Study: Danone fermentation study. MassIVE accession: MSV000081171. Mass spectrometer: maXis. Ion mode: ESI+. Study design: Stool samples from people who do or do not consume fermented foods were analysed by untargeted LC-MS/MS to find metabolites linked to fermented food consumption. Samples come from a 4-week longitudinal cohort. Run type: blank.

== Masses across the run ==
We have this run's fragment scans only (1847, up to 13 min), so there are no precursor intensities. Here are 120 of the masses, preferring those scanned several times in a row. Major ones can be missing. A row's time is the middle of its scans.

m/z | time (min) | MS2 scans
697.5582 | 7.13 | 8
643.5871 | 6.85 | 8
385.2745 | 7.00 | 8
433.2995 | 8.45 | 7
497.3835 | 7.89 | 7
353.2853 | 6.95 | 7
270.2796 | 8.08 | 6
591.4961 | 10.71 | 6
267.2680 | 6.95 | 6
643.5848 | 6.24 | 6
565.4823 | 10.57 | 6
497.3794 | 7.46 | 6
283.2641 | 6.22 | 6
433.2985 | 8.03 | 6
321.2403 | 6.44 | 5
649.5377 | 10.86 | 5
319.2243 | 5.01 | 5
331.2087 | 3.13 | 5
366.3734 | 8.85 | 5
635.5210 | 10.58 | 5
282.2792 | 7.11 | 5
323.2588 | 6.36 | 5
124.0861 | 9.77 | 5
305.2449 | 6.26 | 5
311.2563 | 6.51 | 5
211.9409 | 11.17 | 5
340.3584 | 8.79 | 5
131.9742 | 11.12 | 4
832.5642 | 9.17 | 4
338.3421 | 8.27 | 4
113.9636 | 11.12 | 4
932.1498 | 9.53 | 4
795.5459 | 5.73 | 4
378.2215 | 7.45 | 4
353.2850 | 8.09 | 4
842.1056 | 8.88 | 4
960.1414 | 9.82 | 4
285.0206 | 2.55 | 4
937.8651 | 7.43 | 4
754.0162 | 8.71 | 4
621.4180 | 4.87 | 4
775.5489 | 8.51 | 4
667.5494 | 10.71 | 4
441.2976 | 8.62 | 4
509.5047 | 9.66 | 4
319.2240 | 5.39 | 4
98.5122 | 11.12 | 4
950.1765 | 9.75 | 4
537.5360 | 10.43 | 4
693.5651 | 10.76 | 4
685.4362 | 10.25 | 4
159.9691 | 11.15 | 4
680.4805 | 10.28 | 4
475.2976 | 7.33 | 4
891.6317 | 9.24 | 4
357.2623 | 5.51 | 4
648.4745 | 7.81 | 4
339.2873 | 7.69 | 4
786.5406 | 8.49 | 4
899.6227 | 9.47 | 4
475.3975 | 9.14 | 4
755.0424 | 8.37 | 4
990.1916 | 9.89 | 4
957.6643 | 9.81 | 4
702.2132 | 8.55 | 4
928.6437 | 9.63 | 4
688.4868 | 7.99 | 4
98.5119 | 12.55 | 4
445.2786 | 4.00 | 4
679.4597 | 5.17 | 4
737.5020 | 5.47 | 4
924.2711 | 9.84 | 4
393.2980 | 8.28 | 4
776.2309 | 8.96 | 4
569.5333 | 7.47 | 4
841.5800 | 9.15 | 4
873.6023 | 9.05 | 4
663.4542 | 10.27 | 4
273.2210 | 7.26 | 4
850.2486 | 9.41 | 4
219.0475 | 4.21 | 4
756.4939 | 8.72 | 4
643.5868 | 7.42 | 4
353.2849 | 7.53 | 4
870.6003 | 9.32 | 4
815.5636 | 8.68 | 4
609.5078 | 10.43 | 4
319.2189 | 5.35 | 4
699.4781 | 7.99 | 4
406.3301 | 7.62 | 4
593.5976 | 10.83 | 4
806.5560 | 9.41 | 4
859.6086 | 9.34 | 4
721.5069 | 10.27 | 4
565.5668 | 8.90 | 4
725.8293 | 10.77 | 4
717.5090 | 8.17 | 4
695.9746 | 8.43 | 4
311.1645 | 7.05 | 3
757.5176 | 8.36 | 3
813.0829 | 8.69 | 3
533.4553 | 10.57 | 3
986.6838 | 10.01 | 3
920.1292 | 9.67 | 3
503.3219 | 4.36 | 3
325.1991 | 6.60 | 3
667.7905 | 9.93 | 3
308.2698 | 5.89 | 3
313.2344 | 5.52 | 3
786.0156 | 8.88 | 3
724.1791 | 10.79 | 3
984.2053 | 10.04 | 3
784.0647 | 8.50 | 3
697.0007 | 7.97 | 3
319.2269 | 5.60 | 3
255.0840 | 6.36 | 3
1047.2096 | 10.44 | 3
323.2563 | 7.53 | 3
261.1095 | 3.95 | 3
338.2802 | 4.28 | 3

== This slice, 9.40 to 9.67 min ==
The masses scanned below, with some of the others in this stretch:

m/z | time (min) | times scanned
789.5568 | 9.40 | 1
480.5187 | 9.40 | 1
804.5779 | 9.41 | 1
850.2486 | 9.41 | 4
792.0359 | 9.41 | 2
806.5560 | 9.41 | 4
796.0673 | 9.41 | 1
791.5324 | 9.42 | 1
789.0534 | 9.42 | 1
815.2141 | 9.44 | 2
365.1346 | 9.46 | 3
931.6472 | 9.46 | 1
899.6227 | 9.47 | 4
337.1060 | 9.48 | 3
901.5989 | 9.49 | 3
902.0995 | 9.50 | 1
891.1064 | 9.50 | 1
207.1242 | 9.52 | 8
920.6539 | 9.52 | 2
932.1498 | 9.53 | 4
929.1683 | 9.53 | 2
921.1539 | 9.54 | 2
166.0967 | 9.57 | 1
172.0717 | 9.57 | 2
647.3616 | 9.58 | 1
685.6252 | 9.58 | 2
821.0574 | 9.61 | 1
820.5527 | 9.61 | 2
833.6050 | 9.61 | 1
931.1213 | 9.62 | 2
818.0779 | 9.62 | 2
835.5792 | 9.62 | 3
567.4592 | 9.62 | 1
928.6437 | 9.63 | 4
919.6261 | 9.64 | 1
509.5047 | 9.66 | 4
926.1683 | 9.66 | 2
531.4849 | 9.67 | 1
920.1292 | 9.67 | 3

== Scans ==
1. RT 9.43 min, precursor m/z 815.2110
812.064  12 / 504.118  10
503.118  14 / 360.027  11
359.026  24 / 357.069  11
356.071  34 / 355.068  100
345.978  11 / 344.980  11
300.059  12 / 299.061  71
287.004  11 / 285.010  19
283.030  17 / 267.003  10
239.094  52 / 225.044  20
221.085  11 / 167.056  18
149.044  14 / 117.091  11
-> Reads as siloxane background ion. Estimated probability 0.95.

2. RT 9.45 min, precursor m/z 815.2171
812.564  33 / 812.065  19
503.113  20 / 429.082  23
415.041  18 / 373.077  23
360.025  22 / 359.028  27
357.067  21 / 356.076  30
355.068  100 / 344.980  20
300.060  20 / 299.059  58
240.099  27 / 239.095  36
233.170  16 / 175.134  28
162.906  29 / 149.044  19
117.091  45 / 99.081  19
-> Reads as siloxane background ion. This scan alone may not settle the call. Estimated probability 0.93.

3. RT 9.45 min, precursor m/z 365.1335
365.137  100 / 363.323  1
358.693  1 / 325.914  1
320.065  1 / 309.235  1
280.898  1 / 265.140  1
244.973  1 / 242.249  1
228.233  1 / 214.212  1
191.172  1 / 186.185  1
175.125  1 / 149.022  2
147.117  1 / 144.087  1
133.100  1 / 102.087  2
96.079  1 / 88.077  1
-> Ion formula probably C20H22NaO5+. This scan alone may not settle the call.

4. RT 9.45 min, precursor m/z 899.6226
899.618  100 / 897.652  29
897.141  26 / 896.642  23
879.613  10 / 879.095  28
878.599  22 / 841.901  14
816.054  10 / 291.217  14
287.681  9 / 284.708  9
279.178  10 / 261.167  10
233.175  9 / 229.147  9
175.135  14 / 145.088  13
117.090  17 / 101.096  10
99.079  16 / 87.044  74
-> Mass differences fit HF to 879.613. By mass alone: 101.096 C6H13O+, 87.044 C4H7O2+.

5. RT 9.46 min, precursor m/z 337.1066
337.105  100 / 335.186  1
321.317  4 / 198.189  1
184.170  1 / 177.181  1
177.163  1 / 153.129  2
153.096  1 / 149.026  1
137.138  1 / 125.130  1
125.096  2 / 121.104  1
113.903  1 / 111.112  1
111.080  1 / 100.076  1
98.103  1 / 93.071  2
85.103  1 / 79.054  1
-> By mass alone: 125.096 C8H13O+, 100.076 C5H10NO+, 79.054 C6H7+.

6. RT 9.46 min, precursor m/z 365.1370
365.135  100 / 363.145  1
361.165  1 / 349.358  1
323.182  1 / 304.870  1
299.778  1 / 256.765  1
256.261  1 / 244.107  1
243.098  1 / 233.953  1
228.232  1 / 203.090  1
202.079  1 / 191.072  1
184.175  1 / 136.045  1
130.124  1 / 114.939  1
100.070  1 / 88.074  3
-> Ion formula probably C20H22NaO5+. This scan alone may not settle the call.

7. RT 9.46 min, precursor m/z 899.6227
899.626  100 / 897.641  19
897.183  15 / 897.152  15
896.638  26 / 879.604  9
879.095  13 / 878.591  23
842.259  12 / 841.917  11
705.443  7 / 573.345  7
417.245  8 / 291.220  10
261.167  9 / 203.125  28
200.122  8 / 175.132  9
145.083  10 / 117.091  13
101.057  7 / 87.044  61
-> By mass alone: 117.091 C6H13O2+, 87.044 C4H7O2+.

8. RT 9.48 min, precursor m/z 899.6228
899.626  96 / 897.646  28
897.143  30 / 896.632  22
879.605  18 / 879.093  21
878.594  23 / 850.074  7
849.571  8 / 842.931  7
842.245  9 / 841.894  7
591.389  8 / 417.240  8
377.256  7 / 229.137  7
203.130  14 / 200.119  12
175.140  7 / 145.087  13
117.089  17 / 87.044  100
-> By mass alone: 87.044 C4H7O2+.

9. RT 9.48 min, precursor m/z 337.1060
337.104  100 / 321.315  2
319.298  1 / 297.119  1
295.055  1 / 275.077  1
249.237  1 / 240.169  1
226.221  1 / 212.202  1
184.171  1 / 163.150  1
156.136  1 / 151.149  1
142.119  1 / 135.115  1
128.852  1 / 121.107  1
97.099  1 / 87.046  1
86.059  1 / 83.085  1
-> By mass alone: 151.149 C11H19+, 83.085 C6H11+.

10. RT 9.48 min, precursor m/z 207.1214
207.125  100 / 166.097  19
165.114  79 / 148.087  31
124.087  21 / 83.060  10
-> Likely formula C10H14N4O ([M+H]+, ion C10H15N4O+). Estimated probability 0.81.
Peaks: m/z 207.125 precursor | m/z 166.097 C8H12N3O+ loss of C2H3N | m/z 165.114 C8H13N4+ loss of C2H2O | m/z 148.087 C8H10N3+ loss of C2H5NO | m/z 124.087 C6H10N3+ loss of C4H5NO | m/z 83.060 C4H7N2+

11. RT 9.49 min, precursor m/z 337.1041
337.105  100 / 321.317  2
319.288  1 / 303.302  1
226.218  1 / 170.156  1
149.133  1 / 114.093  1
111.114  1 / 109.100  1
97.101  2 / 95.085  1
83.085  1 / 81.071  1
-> Ion formula probably C18H18NaO5+. The call may need more than this one scan.

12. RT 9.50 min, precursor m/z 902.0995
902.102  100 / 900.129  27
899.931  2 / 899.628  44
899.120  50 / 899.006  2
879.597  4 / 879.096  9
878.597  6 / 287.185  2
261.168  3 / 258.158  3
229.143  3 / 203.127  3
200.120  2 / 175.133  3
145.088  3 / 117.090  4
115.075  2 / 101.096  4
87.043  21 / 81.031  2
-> By mass alone: 101.096 C6H13O+, 87.043 C4H7O2+.

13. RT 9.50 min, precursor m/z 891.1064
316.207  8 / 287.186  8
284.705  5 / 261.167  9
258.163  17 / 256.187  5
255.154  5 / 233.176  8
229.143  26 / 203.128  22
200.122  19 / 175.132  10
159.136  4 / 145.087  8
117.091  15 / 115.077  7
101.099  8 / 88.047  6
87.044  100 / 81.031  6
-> By mass alone: 117.091 C6H13O2+, 87.044 C4H7O2+.

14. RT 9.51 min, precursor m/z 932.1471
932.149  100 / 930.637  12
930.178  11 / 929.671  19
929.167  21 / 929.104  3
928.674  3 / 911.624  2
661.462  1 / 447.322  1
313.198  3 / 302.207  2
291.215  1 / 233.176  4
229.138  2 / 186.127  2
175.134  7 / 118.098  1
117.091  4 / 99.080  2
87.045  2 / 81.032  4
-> By mass alone: 118.098 C4H12N3O+, 117.091 C6H13O2+.

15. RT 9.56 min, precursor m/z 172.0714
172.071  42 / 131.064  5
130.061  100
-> Likely formula C6H9N3O3 ([M+H]+, ion C6H10N3O3+). Estimated probability 0.86.
Peaks: m/z 172.071 precursor | m/z 130.061 C4H8N3O2+ loss of C2H2O

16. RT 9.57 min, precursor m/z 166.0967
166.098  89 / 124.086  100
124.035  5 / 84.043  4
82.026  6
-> Likely formula C8H11N3O ([M+H]+, ion C8H12N3O+). Estimated probability 0.89. Likely class: Organonitrogen compounds. This scan alone may not settle the call.
Structure candidates for C8H11N3O [M+H]+, most likely first: N-(2,5-dimethylpyrimidin-4-yl)acetamide, CC(=O)Nc1nc(C)ncc1C (in silico) (6%) | N-(2,6-dimethylpyrimidin-4-yl)acetamide, CC(=O)Nc1cc(C)nc(C)n1 (in silico) (5%) | N-(4,6-dimethylpyrimidin-2-yl)acetamide, CC(=O)Nc1nc(C)cc(C)n1 (5%) | something else (84%)
Peaks: m/z 166.098 precursor | m/z 124.086 C6H10N3+ loss of C2H2O

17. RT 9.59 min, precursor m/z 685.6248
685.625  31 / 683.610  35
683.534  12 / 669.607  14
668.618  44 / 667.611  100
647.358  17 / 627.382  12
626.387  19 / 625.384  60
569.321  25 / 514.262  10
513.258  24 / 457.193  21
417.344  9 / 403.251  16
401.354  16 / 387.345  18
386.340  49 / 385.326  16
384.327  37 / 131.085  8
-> Ion formula probably C44H81N2O3+. This scan alone may not settle the call.

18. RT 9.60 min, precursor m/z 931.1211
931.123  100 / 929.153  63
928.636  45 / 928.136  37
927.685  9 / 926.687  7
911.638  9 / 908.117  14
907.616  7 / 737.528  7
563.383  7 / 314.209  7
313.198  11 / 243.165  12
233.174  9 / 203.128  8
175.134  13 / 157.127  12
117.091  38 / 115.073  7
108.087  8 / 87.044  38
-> By mass alone: 117.091 C6H13O2+, 87.044 C4H7O2+.

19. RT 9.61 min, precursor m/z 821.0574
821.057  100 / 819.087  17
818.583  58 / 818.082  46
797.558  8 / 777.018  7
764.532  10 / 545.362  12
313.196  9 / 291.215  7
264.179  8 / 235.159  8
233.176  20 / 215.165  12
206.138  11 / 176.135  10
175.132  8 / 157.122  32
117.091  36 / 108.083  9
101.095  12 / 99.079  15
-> By mass alone: 157.122 C9H17O2+, 117.091 C6H13O2+.

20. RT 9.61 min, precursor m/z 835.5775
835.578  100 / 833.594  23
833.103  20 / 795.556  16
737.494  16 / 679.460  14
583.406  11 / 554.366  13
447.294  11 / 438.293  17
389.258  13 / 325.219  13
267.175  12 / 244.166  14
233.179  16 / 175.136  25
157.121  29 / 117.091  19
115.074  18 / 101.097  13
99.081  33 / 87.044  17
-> By mass alone: 117.091 C6H13O2+, 99.081 C6H11O+, 87.044 C4H7O2+.

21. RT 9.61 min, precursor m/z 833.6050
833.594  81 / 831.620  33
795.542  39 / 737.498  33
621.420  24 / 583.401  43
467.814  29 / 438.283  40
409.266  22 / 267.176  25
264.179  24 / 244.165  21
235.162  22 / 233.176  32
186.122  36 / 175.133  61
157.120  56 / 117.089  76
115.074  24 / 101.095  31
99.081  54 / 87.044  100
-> By mass alone: 99.081 C6H11O+, 87.044 C4H7O2+.

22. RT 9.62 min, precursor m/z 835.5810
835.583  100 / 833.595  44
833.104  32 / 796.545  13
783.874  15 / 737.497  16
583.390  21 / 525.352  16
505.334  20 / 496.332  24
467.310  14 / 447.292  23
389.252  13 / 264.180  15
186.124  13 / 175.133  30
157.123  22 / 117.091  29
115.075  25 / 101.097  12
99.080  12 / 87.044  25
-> By mass alone: 157.123 C9H17O2+, 101.097 C6H13O+, 87.044 C4H7O2+.

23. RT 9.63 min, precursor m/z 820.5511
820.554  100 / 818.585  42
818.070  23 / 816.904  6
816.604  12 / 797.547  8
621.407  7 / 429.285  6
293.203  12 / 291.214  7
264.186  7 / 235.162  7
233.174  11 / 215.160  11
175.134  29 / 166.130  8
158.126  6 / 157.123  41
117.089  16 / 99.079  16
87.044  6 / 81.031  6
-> By mass alone: 157.123 C9H17O2+, 87.044 C4H7O2+.

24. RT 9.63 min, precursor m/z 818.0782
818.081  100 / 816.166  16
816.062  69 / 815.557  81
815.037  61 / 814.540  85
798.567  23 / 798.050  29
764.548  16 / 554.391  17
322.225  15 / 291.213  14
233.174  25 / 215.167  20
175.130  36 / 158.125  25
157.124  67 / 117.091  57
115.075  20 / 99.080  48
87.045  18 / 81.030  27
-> By mass alone: 117.091 C6H13O2+, 99.080 C6H11O+.

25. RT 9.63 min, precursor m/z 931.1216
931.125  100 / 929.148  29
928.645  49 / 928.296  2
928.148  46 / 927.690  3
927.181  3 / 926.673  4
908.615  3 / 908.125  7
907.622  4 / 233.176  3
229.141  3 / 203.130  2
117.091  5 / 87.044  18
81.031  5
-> By mass alone: 117.091 C6H13O2+, 87.044 C4H7O2+.

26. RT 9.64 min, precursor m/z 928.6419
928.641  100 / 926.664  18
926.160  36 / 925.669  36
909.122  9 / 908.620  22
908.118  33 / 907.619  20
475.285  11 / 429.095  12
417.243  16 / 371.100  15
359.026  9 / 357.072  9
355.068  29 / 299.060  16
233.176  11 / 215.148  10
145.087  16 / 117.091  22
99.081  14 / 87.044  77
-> By mass alone: 145.087 C7H13O3+, 99.081 C6H11O+, 87.044 C4H7O2+.

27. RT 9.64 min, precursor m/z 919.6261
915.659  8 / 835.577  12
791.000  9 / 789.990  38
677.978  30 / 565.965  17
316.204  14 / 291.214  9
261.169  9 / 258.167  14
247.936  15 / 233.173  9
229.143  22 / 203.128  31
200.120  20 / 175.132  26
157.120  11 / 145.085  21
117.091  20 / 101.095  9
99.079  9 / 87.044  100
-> By mass alone: 87.044 C4H7O2+.

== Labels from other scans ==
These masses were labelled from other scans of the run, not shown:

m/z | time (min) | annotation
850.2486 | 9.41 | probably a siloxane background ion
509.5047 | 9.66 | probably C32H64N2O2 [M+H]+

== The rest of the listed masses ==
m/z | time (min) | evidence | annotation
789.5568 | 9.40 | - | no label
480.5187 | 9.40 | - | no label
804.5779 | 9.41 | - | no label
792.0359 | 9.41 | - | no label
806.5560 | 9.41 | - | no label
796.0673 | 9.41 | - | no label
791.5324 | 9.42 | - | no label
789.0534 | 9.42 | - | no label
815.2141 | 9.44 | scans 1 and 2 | probably a siloxane background ion
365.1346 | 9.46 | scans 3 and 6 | tentatively C20H22NaO5+
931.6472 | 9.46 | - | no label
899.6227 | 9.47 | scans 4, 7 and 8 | no label
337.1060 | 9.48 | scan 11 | tentatively C18H18NaO5+
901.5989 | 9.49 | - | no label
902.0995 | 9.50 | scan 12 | no label
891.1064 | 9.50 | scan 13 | no label
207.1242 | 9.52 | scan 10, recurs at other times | probably C10H14N4O [M+H]+ (perhaps background, or a peak's tail)
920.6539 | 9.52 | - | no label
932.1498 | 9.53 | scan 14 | no label
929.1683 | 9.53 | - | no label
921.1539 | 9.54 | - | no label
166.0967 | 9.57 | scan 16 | probably C8H11N3O [M+H]+
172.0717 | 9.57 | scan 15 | probably C6H9N3O3 [M+H]+
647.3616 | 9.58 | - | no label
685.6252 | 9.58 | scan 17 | tentatively C44H81N2O3+
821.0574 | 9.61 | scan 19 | no label
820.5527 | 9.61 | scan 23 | no label
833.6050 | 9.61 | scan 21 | no label
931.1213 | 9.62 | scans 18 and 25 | no label
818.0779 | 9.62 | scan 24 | no label
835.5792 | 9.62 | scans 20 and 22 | no label
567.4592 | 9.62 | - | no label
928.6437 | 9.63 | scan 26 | no label
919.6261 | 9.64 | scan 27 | no label
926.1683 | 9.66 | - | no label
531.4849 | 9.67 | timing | probably [M+Na]+ of the molecule that gives 509.5047 (C32H64N2O2)
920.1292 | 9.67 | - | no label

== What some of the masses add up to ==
- At 9.66 min, 2 masses probably come from one molecule, C32H64N2O2: 509.5047 [M+H]+ and 531.4849 [M+Na]+.